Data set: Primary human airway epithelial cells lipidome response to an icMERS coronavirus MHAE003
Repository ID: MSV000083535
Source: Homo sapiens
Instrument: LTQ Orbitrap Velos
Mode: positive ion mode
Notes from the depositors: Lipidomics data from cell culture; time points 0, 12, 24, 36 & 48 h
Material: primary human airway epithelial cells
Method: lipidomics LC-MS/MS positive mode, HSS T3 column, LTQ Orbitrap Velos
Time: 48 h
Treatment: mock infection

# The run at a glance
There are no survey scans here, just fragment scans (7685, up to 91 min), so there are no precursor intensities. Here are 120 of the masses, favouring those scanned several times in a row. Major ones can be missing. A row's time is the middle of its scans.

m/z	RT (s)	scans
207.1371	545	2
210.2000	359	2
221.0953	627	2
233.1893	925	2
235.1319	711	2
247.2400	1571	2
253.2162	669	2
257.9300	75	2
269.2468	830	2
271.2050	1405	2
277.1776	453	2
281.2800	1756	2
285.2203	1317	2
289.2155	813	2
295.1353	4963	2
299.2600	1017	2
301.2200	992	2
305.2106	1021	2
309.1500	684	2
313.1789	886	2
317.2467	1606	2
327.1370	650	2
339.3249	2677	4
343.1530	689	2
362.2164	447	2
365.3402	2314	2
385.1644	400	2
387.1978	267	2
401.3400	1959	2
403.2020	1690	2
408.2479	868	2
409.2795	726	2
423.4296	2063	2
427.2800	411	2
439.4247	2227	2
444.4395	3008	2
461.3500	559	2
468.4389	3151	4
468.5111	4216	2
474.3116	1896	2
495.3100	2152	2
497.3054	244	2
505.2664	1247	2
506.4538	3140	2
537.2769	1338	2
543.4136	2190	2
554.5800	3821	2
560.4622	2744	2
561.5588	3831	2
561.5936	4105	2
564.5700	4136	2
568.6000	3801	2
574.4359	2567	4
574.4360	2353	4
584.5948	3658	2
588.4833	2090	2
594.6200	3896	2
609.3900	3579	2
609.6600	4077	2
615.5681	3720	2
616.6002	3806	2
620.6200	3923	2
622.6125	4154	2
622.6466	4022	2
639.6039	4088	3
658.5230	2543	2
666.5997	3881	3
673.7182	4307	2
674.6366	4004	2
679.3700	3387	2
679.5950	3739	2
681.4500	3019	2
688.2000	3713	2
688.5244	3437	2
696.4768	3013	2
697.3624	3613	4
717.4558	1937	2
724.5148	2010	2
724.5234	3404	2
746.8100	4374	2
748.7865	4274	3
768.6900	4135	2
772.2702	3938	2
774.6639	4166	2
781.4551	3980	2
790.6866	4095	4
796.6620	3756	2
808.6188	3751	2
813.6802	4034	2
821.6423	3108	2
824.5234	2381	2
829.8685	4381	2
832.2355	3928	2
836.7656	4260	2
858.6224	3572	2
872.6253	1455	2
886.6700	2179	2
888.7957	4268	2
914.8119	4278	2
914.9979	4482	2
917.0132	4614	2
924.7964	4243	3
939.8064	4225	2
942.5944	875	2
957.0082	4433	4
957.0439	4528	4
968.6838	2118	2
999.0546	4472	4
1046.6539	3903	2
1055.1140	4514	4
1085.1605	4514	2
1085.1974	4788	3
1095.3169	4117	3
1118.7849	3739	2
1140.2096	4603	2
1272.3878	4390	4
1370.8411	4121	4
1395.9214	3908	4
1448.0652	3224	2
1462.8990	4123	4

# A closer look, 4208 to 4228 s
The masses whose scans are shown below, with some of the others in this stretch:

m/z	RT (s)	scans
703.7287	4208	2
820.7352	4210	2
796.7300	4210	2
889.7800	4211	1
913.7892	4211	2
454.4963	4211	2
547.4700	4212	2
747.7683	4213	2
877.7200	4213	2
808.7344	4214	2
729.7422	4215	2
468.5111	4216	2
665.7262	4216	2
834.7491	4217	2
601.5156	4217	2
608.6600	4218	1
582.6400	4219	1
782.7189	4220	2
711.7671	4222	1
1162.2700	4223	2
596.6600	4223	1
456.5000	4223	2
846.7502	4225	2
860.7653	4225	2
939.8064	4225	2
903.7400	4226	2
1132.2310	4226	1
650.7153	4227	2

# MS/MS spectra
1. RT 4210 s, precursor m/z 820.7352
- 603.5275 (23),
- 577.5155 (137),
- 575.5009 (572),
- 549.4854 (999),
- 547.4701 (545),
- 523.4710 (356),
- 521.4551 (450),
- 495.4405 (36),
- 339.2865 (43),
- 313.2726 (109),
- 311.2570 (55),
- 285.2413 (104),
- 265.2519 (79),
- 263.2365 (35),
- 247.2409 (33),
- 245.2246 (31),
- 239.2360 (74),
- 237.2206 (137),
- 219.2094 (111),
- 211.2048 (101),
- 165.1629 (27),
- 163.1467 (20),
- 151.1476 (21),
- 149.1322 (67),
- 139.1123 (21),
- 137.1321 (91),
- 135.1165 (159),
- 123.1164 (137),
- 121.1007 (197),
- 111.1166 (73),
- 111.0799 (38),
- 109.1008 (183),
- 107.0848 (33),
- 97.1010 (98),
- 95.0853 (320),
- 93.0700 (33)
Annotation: Level 3: TG 48:2 | C51H94O6 | [M+NH4]+.
Annotated peaks: 95.0853 = C7H11+; 97.1010 = C7H13+; 109.1008 = C8H13+; 111.1166 = C8H15+; 121.1007 = C9H13+; 123.1164 = C9H15+; 135.1165 = C10H15+; 137.1321 = C10H17+; 149.1322 = C11H17+; 211.2048 = C14H27O+; 219.2094 = C16H27+; 237.2206 = C16H29O+; 239.2360 = C16H31O+; 265.2519 = C18H33O+; 285.2413 = C17H33O3+; 311.2570 = C19H35O3+; 313.2726 = C19H37O3+; 339.2865 = C21H39O3+; 521.4551 = C33H61O4+; 523.4710 = C33H63O4+; 547.4701 = C35H63O4+; 549.4854 = C35H65O4+; 575.5009 = C37H67O4+; 577.5155 = C37H69O4+

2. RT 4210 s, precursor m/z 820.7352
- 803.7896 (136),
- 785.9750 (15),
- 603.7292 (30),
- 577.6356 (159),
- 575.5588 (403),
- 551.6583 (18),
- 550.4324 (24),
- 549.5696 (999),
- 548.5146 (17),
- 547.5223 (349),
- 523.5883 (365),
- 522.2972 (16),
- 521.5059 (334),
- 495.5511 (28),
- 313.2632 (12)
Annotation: The ion is C51H98NO6+. This scan alone may not settle the call.

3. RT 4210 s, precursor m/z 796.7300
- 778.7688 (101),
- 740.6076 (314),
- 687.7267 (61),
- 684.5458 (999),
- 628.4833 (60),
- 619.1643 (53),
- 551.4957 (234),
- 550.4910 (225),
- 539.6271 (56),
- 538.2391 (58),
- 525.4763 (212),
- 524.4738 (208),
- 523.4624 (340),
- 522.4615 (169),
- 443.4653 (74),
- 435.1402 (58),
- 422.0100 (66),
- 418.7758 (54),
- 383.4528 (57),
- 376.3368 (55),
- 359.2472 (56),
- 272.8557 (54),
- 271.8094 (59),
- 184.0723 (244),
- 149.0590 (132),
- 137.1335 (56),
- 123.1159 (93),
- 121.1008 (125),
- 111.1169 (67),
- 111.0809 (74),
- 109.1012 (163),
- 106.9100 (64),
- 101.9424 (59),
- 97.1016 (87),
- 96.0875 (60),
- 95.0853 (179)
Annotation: Small ions: 123.1159 C9H15+, 121.1008 C9H13+, 111.1169 C8H15+, 111.0809 C7H11O+, 109.1012 C8H13+, 97.1016 C7H13+, 95.0853 C7H11+.

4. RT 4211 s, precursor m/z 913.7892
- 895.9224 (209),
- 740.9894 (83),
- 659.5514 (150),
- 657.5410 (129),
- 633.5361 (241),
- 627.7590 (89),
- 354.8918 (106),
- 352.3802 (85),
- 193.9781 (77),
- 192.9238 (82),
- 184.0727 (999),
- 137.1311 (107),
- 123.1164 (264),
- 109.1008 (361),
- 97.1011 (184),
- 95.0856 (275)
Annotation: Small ions: 123.1164 C9H15+, 109.1008 C8H13+, 97.1011 C7H13+, 95.0856 C7H11+.

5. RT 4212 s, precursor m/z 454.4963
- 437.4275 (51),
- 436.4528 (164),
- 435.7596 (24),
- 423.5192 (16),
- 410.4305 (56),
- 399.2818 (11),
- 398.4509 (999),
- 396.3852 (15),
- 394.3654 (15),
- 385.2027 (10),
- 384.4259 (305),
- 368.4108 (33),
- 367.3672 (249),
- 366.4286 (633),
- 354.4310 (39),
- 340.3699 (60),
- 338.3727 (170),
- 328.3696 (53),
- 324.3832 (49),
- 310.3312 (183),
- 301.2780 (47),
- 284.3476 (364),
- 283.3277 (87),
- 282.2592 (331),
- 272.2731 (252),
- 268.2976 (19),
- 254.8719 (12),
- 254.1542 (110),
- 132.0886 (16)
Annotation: The ion is C30H64NO+. This scan alone may not settle the call. Much of the strong signal is not assigned to this ion.

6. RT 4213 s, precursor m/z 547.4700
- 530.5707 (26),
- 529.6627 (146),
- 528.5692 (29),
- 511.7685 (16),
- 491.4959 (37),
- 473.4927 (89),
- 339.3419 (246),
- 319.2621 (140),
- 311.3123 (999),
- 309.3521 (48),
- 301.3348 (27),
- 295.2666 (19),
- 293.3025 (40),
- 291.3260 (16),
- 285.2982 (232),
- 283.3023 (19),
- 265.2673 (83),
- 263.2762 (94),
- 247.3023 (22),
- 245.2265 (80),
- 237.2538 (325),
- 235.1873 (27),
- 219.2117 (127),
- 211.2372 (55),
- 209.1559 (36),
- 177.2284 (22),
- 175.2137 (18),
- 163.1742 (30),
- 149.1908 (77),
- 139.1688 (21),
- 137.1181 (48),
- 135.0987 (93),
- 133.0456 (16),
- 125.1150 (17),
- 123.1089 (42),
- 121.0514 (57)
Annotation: Best ion formula, uncertain: C35H63O4+. Much of the strong signal is not assigned to this ion.

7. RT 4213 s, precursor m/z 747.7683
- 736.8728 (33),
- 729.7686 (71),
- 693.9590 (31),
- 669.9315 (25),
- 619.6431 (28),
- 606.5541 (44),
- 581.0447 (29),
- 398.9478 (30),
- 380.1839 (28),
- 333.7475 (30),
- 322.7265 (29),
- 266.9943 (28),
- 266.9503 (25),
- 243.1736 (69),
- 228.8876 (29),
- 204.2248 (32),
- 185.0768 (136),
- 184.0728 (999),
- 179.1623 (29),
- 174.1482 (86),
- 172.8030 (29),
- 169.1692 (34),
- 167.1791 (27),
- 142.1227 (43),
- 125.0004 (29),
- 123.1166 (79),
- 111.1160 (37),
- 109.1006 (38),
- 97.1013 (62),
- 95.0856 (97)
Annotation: Small ions: 123.1166 C9H15+, 97.1013 C7H13+, 95.0856 C7H11+.

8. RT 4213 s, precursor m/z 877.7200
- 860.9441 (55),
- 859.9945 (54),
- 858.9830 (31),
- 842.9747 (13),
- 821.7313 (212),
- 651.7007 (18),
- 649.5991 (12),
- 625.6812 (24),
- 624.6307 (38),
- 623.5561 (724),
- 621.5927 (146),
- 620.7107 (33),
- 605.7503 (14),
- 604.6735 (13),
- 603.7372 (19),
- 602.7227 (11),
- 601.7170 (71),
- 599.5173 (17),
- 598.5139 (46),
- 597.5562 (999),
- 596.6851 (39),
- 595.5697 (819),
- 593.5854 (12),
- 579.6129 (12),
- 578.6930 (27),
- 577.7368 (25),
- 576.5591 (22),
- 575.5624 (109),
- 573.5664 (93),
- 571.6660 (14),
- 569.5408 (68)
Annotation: Likely formula C55H98O6 ([M+Na]+, ion C55H98NaO6+). Likely class: Glycerolipids. This scan alone may not settle the call.

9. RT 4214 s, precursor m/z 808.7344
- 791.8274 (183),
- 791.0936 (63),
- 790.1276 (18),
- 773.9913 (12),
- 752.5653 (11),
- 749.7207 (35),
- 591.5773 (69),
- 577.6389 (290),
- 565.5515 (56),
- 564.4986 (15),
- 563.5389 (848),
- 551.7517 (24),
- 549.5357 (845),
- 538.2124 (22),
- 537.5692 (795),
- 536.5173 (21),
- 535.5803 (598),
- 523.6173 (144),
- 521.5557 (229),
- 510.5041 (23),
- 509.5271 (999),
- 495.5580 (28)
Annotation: Best ion formula, uncertain: C50H98NO6+.

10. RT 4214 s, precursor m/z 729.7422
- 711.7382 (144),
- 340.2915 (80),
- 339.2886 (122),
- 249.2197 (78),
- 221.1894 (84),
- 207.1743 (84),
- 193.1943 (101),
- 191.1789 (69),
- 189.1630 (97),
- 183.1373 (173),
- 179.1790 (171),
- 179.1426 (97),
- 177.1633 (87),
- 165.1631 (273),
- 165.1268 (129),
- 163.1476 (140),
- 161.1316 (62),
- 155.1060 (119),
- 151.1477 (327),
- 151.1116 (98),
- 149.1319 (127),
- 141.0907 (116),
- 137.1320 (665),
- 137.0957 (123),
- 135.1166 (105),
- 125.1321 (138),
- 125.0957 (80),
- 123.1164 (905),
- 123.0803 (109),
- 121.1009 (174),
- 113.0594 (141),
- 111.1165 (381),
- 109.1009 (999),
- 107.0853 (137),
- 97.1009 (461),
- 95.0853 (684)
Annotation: Candidate ion formulas, none certain: C50H97O2+ 0.44. Small ions: 165.1631 C12H21+, 163.1476 C12H19+, 161.1316 C12H17+, 151.1477 C11H19+, 149.1319 C11H17+, 137.1320 C10H17+, 135.1166 C10H15+, 125.1321 C9H17+, 123.1164 C9H15+, 121.1009 C9H13+, 111.1165 C8H15+, 109.1009 C8H13+, 107.0853 C8H11+, 97.1009 C7H13+, 95.0853 C7H11+.

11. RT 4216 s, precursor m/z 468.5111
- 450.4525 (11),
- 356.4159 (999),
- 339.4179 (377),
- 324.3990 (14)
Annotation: Best ion formula, uncertain: C31H66NO+. Much of the strong signal is not assigned to this ion.

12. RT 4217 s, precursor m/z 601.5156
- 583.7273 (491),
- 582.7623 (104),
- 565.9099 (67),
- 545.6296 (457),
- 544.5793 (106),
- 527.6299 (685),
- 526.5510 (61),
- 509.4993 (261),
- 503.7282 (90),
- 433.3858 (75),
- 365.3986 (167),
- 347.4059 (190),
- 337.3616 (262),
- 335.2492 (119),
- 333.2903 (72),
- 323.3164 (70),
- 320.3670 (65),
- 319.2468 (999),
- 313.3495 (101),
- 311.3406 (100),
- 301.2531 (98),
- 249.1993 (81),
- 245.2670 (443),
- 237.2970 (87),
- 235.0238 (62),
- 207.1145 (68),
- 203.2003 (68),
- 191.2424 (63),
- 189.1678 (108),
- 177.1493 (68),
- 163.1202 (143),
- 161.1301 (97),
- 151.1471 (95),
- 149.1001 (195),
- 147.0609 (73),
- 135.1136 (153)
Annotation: Best ion formula, uncertain: C39H69O4+. This scan alone may not settle the call.

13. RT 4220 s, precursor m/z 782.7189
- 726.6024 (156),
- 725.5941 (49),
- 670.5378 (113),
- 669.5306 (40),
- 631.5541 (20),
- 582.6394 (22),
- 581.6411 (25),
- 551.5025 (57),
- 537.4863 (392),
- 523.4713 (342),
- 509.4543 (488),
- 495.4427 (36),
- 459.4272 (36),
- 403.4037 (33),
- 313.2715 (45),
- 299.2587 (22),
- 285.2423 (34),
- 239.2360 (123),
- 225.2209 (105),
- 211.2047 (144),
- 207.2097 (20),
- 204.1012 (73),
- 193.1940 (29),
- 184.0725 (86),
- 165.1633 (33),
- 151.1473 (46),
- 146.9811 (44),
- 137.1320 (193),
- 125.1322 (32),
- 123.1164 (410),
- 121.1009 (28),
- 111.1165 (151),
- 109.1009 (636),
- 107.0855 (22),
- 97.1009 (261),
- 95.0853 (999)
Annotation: Lipid: TG 45:0 (C48H92O6, [M+NH4]+).
Annotated peaks: 95.0853 = C7H11+; 97.1009 = C7H13+; 109.1009 = C8H13+; 111.1165 = C8H15+; 123.1164 = C9H15+; 137.1320 = C10H17+; 151.1473 = C11H19+; 204.1012 = C12H14NO2+; 211.2047 = C14H27O+; 225.2209 = C15H29O+; 239.2360 = C16H31O+; 313.2715 = C19H37O3+; 509.4543 = C32H61O4+; 523.4713 = C33H63O4+; 537.4863 = C34H65O4+; 551.5025 = C35H67O4+

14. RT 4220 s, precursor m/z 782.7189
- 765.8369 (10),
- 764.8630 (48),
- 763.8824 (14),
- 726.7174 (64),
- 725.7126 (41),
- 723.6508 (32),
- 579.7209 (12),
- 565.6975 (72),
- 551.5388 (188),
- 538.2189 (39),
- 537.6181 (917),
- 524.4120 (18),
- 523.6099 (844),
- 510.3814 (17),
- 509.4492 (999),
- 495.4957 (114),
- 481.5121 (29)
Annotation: Best ion formula, uncertain: C48H96NO6+.

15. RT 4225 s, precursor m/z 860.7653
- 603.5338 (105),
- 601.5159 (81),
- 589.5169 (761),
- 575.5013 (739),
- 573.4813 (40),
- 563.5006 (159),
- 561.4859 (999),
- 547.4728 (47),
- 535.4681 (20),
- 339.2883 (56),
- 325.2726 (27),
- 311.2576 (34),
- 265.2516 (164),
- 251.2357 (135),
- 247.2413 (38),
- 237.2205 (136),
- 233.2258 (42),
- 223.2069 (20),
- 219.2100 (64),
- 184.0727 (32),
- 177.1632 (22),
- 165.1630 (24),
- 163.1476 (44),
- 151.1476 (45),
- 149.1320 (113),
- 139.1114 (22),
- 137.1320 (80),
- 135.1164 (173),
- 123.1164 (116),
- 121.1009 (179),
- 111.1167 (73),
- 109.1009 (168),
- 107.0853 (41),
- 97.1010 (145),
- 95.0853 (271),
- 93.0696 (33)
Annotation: Level 3: TG 51:3 | C54H98O6 | [M+NH4]+. Sum composition; the individual chains are not resolved.
Annotated peaks: 95.0853 = C7H11+; 97.1010 = C7H13+; 107.0853 = C8H11+; 109.1009 = C8H13+; 111.1167 = C8H15+; 121.1009 = C9H13+; 123.1164 = C9H15+; 135.1164 = C10H15+; 137.1320 = C10H17+; 149.1320 = C11H17+; 151.1476 = C11H19+; 163.1476 = C12H19+; 219.2100 = C16H27+; 233.2258 = C17H29+; 237.2205 = C16H29O+; 251.2357 = C17H31O+; 265.2516 = C18H33O+; 339.2883 = C21H39O3+; 547.4728 = C35H63O4+; 561.4859 = C36H65O4+; 563.5006 = C36H67O4+; 575.5013 = C37H67O4+; 589.5169 = C38H69O4+; 601.5159 = C39H69O4+; 603.5338 = C39H71O4+

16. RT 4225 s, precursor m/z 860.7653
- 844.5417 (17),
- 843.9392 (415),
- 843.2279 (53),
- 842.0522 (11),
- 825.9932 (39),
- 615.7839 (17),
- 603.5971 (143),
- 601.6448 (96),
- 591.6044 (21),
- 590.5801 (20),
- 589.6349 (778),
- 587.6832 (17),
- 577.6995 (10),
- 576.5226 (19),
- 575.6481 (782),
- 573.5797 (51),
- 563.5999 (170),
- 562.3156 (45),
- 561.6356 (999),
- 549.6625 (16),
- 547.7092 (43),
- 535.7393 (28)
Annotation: Best ion formula, uncertain: C54H102NO6+.
Annotated peaks: 561.6356 = C40H81+; 575.6481 = C41H83+

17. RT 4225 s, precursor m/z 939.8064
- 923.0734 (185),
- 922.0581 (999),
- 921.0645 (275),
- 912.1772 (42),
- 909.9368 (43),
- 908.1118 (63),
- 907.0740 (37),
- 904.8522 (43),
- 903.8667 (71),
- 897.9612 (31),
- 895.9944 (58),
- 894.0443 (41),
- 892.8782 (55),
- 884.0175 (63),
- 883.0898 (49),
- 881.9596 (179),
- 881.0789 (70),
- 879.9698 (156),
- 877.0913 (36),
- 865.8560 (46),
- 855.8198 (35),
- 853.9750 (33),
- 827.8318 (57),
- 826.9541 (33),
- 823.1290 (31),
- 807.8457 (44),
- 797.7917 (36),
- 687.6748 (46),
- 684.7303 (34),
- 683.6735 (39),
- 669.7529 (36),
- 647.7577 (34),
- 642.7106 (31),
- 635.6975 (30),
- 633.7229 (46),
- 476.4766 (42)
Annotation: Best ion formula, uncertain: C59H107N2O6+. Another ion of the same compound would help confirm this.

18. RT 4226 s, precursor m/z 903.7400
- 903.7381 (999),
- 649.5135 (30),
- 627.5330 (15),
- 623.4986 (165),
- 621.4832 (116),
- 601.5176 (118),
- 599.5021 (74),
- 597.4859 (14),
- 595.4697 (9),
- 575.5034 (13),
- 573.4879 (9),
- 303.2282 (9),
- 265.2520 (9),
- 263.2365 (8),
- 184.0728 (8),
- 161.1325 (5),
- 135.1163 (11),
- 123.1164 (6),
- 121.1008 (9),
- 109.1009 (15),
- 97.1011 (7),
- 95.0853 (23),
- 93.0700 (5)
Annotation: Likely formula C57H100O6 ([M+Na]+, ion C57H100NaO6+). Likely class: Glycerolipids.
Annotated peaks: 95.0853 = C7H11+; 109.1009 = C8H13+; 121.1008 = C9H13+; 135.1163 = C10H15+; 263.2365 = C18H31O+; 265.2520 = C18H33O+; 303.2282 = C18H32NaO2+; 903.7381 = C57H100NaO6+ (precursor)

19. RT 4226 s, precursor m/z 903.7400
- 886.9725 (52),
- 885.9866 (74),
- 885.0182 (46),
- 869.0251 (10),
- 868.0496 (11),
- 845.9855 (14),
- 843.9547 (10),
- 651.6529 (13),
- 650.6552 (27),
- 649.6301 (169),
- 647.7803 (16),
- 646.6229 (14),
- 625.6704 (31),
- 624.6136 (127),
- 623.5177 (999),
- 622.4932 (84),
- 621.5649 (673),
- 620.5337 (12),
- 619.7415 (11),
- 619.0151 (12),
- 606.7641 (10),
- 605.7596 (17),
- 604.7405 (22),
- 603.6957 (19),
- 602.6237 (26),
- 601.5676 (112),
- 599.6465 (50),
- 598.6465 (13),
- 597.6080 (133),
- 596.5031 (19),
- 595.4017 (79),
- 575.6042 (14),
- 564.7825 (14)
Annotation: Likely formula C57H100O6 ([M+Na]+, ion C57H100NaO6+). This scan alone may not settle the call.
Annotated peaks: 623.5177 = C36H72NaO6+; 649.6301 = C46H81O+

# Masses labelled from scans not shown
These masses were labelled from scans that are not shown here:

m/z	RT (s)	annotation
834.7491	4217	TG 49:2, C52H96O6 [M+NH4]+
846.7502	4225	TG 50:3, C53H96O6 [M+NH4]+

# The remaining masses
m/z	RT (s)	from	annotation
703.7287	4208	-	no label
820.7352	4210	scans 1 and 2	TG 48:2, C51H94O6 [M+NH4]+
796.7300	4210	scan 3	no label
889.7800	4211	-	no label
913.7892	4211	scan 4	no label
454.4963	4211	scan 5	probably C30H64NO+ (the spectrum may be mixed)
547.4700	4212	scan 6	tentatively C35H63O4+ (the spectrum may be mixed)
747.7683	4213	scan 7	no label
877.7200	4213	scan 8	probably C55H98O6 [M+Na]+
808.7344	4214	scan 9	tentatively C50H98NO6+
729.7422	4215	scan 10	no label
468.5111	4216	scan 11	tentatively C31H66NO+ (the spectrum may be mixed)
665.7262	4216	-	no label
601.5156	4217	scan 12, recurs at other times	tentatively C39H69O4+ (perhaps background, or a peak's tail)
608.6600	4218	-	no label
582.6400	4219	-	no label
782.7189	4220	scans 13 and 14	TG 45:0, C48H92O6 [M+NH4]+
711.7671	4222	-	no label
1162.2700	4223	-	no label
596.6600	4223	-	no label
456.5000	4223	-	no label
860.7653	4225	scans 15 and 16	TG 51:3, C54H98O6 [M+NH4]+
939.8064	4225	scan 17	tentatively C59H107N2O6+
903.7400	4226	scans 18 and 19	probably C57H100O6 [M+Na]+
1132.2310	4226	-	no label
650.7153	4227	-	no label